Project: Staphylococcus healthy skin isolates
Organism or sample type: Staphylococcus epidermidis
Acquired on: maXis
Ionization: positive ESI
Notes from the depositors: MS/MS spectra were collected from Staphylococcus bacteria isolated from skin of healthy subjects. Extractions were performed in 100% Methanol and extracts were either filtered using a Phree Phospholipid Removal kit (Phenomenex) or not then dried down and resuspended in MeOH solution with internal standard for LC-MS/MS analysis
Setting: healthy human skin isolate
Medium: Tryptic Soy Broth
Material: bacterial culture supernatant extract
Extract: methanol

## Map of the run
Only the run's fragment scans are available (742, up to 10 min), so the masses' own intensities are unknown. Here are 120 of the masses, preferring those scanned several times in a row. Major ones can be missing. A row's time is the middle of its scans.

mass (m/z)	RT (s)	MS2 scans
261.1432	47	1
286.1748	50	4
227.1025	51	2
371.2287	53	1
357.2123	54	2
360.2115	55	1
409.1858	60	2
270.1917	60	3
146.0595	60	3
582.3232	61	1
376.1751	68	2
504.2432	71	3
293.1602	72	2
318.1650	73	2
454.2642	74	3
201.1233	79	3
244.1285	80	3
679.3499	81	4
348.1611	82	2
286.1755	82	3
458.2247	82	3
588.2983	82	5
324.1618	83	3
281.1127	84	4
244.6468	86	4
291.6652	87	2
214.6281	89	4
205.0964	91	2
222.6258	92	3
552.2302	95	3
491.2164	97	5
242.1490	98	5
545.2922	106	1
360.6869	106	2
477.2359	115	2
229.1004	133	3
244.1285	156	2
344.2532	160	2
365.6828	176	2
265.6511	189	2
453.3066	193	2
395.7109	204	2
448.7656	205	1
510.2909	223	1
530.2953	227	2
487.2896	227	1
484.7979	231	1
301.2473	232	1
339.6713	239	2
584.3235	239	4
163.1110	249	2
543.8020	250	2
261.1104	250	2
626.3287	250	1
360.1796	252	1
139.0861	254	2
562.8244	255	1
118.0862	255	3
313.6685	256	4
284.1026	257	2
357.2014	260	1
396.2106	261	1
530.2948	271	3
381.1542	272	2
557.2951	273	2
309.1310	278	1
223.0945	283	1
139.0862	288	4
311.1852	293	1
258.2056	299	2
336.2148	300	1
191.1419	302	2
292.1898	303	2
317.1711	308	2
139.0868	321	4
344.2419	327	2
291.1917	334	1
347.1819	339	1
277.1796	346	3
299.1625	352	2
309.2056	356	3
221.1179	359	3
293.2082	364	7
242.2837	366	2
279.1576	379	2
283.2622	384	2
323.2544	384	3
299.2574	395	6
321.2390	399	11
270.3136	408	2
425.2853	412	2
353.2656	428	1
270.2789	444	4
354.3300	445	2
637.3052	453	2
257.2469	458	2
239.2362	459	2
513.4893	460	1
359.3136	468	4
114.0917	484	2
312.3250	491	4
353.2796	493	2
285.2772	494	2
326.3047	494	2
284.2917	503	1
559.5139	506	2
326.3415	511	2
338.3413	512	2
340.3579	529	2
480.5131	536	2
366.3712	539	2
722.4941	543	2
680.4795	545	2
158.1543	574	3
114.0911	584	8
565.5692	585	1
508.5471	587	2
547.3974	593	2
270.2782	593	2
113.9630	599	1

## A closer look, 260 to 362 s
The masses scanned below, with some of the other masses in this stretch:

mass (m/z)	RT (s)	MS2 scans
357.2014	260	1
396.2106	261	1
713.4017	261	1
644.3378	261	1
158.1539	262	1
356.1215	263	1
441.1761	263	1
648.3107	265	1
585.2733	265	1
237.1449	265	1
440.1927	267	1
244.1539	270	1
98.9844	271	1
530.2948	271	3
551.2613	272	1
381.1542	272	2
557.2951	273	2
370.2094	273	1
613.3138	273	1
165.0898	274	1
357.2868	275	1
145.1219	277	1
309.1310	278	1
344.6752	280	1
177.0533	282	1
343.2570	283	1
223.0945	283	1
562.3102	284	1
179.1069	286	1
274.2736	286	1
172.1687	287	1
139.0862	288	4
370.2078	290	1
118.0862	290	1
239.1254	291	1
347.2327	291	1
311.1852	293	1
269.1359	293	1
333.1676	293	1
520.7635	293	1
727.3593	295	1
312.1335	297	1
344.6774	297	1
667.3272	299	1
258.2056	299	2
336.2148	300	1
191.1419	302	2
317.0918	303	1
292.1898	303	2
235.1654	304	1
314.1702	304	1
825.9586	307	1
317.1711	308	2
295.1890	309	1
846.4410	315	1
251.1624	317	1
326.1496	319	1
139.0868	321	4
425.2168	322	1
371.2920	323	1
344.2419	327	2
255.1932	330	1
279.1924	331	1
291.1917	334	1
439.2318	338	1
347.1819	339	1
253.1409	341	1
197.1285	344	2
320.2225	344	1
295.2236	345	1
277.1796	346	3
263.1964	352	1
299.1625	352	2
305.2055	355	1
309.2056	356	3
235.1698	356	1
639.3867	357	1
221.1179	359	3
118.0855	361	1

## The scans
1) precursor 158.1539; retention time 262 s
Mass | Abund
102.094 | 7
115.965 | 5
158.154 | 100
Best ion formula, uncertain: C9H20NO+. This scan alone may not settle the call.

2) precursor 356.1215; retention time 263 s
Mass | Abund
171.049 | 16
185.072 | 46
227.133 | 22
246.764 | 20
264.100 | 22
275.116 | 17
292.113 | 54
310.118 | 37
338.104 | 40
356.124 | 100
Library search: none. No formula scored well. Mass differences fit CH2O2 to 310.118.

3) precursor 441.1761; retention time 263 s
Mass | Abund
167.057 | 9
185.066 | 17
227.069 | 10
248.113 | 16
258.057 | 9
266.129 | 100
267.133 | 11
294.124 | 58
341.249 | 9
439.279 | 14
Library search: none. Candidate ion formulas, none certain: C22H25N4O6+, score 0.10.

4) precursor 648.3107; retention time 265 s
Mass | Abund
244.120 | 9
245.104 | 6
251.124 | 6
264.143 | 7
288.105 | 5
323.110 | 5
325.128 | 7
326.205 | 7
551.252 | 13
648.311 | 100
Ion C31H43N7NaO7+, likely [M+Na]+ of C31H43N7O7; structure open. This ion alone may not settle the call. Confidence 0.82.

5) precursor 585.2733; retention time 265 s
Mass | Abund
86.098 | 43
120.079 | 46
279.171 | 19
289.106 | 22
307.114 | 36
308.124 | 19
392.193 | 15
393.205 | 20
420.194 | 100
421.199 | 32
[M+H]+ of C30H40N4O6S; probably CSCCC(NC=O)C(=O)NC(CC(C)C)C(=O)NC(Cc1ccccc1)C(=O)NC(Cc1ccccc1)C(=O)O or a near isomer. Confidence 0.72.
Assigned peaks: 86.098 C5H12N+

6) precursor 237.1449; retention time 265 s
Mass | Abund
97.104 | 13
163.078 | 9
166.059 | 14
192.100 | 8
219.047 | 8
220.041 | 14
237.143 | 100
Best ion formula, uncertain: C12H22NaO3+. This ion alone may not settle the call.

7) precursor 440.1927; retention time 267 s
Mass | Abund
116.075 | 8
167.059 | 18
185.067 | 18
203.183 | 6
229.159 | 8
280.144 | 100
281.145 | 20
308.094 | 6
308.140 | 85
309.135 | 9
Ion C22H26N5O5+, likely [M+H]+ of C22H25N5O5; structure open. This scan alone may not settle the call. Confidence 0.73.
Ranked candidates for C22H25N5O5 [M+H]+: CC(C)CC(NC(=O)c1cc2c(cn1)[nH]c1ccccc12)C(=O)NC(CC(N)=O)C(=O)O (in silico): 0.13 | something else: 0.87
Assigned peaks: 167.059 C11H7N2+ | 185.067 C6H9N4O3+ | 229.159 C16H21O+ | 280.144 C17H18N3O+ | 308.140 C18H18N3O2+ | 309.135 C17H17N4O2+

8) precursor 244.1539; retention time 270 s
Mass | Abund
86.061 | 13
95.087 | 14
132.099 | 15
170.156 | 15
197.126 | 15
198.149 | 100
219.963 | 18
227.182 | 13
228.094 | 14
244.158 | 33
Best ion formula, uncertain: C12H22NO4+. Confidence 0.79.
Assigned peaks: 86.061 C4H8NO+ | 95.087 C7H11+ | 198.149 C11H20NO2+ (CH2O2 lost)

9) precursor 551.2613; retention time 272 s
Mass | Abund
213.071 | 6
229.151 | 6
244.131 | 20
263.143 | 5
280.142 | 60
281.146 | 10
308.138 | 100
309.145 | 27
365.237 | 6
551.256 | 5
Ion C28H35N6O6+, likely [M+H]+ of C28H34N6O6; structure open. Confidence 0.88. Class: Carboxylic acids and derivatives.

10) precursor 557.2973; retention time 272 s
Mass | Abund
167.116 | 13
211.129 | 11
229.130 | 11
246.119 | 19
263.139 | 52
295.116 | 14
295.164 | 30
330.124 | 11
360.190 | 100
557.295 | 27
Ion C29H41N4O7+, likely [M+H]+ of C29H40N4O7; structure open. This scan alone may not settle the call. Confidence 0.74.
Assigned peaks: 167.116 C9H15N2O+ | 211.129 C7H19N2O5+ | 229.130 C9H17N4O3+ | 263.139 C14H19N2O3+ | 360.190 C19H26N3O4+ | 557.295 precursor

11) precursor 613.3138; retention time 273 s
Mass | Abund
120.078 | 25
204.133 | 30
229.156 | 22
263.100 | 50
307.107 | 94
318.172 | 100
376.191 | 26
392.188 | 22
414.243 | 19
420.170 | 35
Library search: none. No formula scored well.

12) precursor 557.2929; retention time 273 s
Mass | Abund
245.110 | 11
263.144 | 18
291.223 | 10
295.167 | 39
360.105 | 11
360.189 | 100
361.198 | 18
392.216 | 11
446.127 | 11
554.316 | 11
Best ion formula, uncertain: C29H41N4O7+. This scan alone may not settle the call. Confidence 0.73.
Assigned peaks: 263.144 C19H19O+ | 360.105 C18H18NO7+ | 360.189 C19H26N3O4+

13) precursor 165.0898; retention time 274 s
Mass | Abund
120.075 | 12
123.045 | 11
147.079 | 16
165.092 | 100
Ion C10H13O2+, likely [M+H]+ of C10H12O2; structure open. Confidence 0.83.
Ranked candidates for C10H12O2 [M+H]+: 2-methyl-2,3,7,8-tetrahydrochromen-4-one, CC1CC(=O)C2=C(CCC=C2)O1: 0.26 | CC1(C)Cc2cccc(O)c2O1: 0.06 | Thujaplicin, CC(C)c1ccccc(=O)c1O: 0.06 | something else: 0.62
Assigned peaks: 123.045 C7H7O2+ (C3H6 lost) | 147.079 C10H11O+ (H2O lost) | 165.092 precursor

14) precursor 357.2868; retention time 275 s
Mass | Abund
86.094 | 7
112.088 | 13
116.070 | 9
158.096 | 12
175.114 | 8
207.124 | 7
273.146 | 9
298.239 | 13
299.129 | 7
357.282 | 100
Best ion formula, uncertain: C18H37N4O3+. This scan alone may not settle the call.

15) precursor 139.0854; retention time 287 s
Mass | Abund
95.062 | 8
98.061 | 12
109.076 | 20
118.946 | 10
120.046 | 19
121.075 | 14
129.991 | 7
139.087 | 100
Best ion formula, uncertain: C7H11N2O+. Confidence 0.75.
Assigned peaks: 95.062 C5H7N2+ (C2H4O lost) | 98.061 C5H8NO+ (C2H3N lost) | 109.076 C6H9N2+ (CH2O lost) | 121.075 C7H9N2+ (H2O lost) | 139.087 precursor

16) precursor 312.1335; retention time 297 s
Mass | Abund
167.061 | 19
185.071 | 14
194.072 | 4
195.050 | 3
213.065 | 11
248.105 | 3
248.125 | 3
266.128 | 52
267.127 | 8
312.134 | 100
Ion C17H18N3O3+, likely [M+H]+ of C17H17N3O3; structure open. Confidence 0.89.
Ranked candidates for C17H17N3O3 [M+H]+: CC(C)C(NC(=O)c1nccc2c1[nH]c1ccccc12)C(=O)O (in silico): 0.09 | CC(C)C(NC(=O)c1cc2c(cn1)[nH]c1ccccc12)C(=O)O: 0.05 | something else: 0.86
Assigned peaks: 167.061 C11H7N2+ | 185.071 C11H9N2O+ | 213.065 C12H9N2O2+ (C5H9NO lost) | 266.128 C16H16N3O+ (CH2O2 lost) | 312.134 precursor

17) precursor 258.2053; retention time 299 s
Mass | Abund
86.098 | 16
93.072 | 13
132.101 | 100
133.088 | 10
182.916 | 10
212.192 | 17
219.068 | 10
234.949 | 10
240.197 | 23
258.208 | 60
Ion C14H28NO3+, likely [M+H]+ of C14H27NO3; structure open. Confidence 0.80. Class: Carboxylic acids and derivatives.
Ranked candidates for C14H27NO3 [M+H]+: Leu-C8:0, CCCCCCCC(=O)NC(CC(C)C)C(=O)O: 0.13 | something else: 0.87
Assigned peaks: 132.101 C6H14NO2+ | 240.197 C14H26NO2+ (H2O lost) | 258.208 precursor

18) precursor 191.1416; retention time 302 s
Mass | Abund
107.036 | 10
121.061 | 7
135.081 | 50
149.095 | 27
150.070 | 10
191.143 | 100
Ion C13H19O+, likely [M+H]+ of C13H18O; structure open. Confidence 0.71.
Ranked candidates for C13H18O [M+H]+: 7-methoxy-1,6-dimethyl-1,2,3,4-tetrahydronaphthalene, COc1cc2c(cc1C)CCCC2C: 0.14 | 5-methoxy-1,8-dimethyl-1,2,3,4-tetrahydronaphthalene, COc1ccc(C)c2c1CCCC2C: 0.07 | 3,4,8-trimethyl-5,6,7,8-tetrahydronaphthalen-2-ol, Cc1c(O)cc2c(c1C)CCCC2C: 0.05 | something else: 0.74
Assigned peaks: 135.081 C9H11O+ (C4H8 lost) | 149.095 C10H13O+ (C3H6 lost) | 191.143 precursor

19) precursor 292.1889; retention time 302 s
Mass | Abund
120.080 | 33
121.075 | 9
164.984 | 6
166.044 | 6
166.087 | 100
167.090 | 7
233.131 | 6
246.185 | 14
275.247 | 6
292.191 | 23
Ion C17H26NO3+, likely [M+H]+ of C17H25NO3; structure open. Confidence 0.92. Class: Carboxylic acids and derivatives. This scan alone may not settle the call.
Ranked candidates for C17H25NO3 [M+H]+: Phe-C8:0, CCCCCCCC(=O)NC(Cc1ccccc1)C(=O)O: 0.17 | something else: 0.83
Assigned peaks: 120.080 C8H10N+ | 166.087 C9H12NO2+ | 246.185 C16H24NO+ (CH2O2 lost) | 292.191 precursor

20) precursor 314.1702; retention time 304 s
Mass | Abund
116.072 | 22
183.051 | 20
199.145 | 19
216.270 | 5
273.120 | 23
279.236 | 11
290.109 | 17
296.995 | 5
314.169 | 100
Elutes with scan 19, and together they fit one molecule, C17H25NO3, as [M+H]+ there and [M+Na]+ here. The ion is then C17H25NNaO3+.

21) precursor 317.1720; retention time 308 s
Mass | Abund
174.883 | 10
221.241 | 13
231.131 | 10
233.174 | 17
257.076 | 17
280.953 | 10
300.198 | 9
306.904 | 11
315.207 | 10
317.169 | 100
Ion formula C17H26NaO4+; adduct and structure open. This ion alone may not settle the call.

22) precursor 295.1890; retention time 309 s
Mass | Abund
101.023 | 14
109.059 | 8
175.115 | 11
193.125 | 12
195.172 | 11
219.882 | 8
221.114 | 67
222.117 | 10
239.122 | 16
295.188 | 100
Ion C17H27O4+, likely [M+H]+ of C17H26O4; structure open.

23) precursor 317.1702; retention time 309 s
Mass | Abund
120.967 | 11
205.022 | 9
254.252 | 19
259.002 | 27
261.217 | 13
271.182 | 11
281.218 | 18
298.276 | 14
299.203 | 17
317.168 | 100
Comes out with scan 22, and together they fit one molecule, C17H26O4, as [M+H]+ there and [M+Na]+ here. The ion is then C17H26NaO4+.

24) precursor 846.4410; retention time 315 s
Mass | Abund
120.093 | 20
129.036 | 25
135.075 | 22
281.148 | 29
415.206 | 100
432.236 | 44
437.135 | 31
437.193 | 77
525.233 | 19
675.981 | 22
Best ion formula, uncertain: C48H64NO12+. This ion alone may not settle the call. Confidence 0.73.
Assigned peaks: 415.206 C31H27O+ | 525.233 C26H37O11+

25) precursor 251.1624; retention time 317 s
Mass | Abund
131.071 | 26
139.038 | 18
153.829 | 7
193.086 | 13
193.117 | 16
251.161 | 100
Best ion formula, uncertain: C15H23O3+. Confidence 0.54.
Assigned peaks: 131.071 C6H11O3+ | 139.038 C7H7O3+ | 193.086 C11H13O3+ (C4H10 lost) | 251.161 precursor

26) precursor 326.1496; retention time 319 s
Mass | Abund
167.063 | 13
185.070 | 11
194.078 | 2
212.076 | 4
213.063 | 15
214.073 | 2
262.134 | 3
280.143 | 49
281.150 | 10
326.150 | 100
Ion C18H20N3O3+, likely [M+H]+ of C18H19N3O3; structure open. This scan alone may not settle the call. Confidence 0.77.
Assigned peaks: 185.070 C11H9N2O+ | 213.063 C12H9N2O2+ | 262.134 C17H16N3+ (CH2O2 + H2O lost) | 280.143 C17H18N3O+ (CH2O2 lost) | 326.150 precursor

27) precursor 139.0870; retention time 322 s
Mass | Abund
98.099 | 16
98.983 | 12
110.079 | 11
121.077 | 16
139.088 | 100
Ion formula C7H11N2O+; adduct and structure open. This scan alone may not settle the call.

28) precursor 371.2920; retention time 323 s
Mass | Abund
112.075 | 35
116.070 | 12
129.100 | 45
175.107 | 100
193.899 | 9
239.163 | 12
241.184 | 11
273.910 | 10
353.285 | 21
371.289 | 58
Best ion formula, uncertain: C20H39N2O4+. This scan alone may not settle the call. Confidence 0.80.
Assigned peaks: 112.075 C6H10NO+ | 116.070 C5H10NO2+ | 175.107 C7H15N2O3+ | 239.163 C14H23O3+ | 371.289 precursor

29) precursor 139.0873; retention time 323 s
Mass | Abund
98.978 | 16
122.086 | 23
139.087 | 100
Best ion formula, uncertain: C7H11N2O+. This scan alone may not settle the call.

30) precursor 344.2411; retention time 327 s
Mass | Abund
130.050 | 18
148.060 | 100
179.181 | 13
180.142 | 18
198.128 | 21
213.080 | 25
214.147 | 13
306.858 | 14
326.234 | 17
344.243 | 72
Ion C18H34NO5+, likely [M+H]+ of C18H33NO5; structure open. Confidence 0.77.
Assigned peaks: 130.050 C5H8NO3+ | 148.060 C5H10NO4+ | 179.181 C13H23+ | 326.234 C18H32NO4+ (H2O lost) | 344.243 precursor

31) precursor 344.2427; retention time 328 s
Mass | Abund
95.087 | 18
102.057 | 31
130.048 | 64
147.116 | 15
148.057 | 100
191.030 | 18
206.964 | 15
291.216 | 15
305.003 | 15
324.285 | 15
Ion C18H34NO5+, likely [M+H]+ of C18H33NO5; structure open. Much of the strong signal is not assigned to this ion.

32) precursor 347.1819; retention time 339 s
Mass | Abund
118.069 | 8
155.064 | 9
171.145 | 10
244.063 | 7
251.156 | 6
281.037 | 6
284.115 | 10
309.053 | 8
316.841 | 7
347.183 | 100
Best ion formula, uncertain: C18H28NaO5+. This ion alone may not settle the call.

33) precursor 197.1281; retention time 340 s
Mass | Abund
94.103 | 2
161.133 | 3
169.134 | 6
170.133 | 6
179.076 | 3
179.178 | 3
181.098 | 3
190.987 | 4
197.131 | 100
Best ion formula, uncertain: C10H17N2O2+. This scan alone may not settle the call.

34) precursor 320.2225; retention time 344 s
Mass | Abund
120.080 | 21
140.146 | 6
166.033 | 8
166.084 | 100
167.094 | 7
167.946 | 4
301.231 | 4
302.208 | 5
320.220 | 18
Best ion formula, uncertain: C19H30NO3+. This scan alone may not settle the call. Much of the strong signal is not assigned to this ion.

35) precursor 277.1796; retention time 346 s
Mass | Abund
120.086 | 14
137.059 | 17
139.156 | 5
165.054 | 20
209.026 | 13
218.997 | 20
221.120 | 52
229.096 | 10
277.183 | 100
Best ion formula, uncertain: C17H25O3+. This scan alone may not settle the call.

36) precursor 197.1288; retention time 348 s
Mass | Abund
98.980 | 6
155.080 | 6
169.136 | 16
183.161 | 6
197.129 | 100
Best ion formula, uncertain: C10H17N2O2+. This scan alone may not settle the call.

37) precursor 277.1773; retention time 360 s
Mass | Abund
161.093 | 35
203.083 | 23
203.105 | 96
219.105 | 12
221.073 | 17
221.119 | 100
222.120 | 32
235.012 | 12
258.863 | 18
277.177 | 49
Ion formula C17H25O3+; adduct and structure open. This scan alone may not settle the call. Confidence 0.96.
Assigned peaks: 203.105 C13H15O2+ (C4H10O lost) | 221.119 C13H17O3+ (C4H8 lost) | 277.177 precursor

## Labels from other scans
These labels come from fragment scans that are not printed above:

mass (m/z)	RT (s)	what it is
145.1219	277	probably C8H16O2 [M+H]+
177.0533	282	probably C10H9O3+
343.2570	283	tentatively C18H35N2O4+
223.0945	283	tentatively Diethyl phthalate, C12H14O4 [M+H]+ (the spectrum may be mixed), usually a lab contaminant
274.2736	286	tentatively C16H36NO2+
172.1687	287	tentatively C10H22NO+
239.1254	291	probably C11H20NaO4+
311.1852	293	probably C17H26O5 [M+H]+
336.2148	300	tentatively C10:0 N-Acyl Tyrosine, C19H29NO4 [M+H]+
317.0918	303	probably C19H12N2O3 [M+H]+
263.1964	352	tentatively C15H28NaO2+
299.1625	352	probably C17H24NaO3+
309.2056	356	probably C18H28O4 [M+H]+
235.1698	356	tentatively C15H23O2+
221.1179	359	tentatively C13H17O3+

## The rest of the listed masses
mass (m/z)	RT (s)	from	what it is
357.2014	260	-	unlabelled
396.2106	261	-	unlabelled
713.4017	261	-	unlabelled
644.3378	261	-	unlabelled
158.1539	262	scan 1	tentatively C9H20NO+
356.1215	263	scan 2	unlabelled
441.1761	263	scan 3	unlabelled
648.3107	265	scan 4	probably C31H43N7O7 [M+Na]+
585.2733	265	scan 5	likely CSCCC(NC=O)C(=O)NC(CC(C)C)C(=O)NC(Cc1ccccc1)C(=O)NC(Cc1ccccc1)C(=O)O or an isomer, C30H40N4O6S [M+H]+
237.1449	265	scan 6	tentatively C12H22NaO3+
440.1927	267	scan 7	probably C22H25N5O5 [M+H]+
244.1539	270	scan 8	tentatively C12H22NO4+
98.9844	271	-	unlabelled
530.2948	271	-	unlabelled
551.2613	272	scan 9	probably C28H34N6O6 [M+H]+
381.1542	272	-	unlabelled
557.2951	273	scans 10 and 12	probably C29H40N4O7 [M+H]+
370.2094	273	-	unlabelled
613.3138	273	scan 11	unlabelled
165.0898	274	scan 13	probably C10H12O2 [M+H]+
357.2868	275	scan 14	tentatively C18H37N4O3+
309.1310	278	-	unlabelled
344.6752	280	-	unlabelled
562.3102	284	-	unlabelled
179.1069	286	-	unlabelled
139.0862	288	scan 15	tentatively C7H11N2O+
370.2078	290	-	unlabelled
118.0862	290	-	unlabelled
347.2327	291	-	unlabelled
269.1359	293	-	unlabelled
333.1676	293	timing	probably [M+Na]+ of the molecule that gives 311.1852 (C17H26O5)
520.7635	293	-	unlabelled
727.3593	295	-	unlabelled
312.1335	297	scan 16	probably C17H17N3O3 [M+H]+
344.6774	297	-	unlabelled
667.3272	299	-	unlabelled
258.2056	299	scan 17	probably C14H27NO3 [M+H]+
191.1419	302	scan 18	probably C13H18O [M+H]+
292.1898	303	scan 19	probably C17H25NO3 [M+H]+
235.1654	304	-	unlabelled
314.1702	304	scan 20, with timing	probably [M+Na]+ of the molecule that gives 292.1898 (C17H25NO3)
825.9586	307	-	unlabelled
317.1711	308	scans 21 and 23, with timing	probably [M+Na]+ of the molecule that gives 295.1890 (C17H26O4)
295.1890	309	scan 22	probably C17H26O4 [M+H]+
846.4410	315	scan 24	tentatively C48H64NO12+
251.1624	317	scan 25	tentatively C15H23O3+
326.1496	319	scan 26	probably C18H19N3O3 [M+H]+
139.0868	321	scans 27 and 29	probably C7H11N2O+
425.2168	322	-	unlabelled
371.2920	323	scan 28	tentatively C20H39N2O4+
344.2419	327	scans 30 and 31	probably C18H33NO5 [M+H]+
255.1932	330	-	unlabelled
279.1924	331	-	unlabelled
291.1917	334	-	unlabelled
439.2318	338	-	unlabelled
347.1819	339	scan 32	tentatively C18H28NaO5+
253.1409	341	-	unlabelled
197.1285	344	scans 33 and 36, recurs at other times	tentatively C10H17N2O2+ (perhaps background, or a peak's tail)
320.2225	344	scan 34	tentatively C19H30NO3+ (the spectrum may be mixed)
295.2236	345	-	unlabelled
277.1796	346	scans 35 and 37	tentatively C17H25O3+
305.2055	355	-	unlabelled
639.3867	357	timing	probably [2M+Na]+ of the molecule that gives 309.2056 (C18H28O4)
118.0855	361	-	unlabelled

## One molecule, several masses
- At 293 s, 2 masses probably come from one molecule, C17H26O5: 311.1852 [M+H]+ and 333.1676 [M+Na]+.
- At 303 s, 2 masses probably come from one molecule, C17H25NO3: 292.1898 [M+H]+ and 314.1702 [M+Na]+.
- At 309 s, 2 masses probably come from one molecule, C17H26O4: 295.1890 [M+H]+ and 317.1711 [M+Na]+.
- At 356 s, 2 masses probably come from one molecule, C18H28O4: 309.2056 [M+H]+ and 639.3867 [2M+Na]+.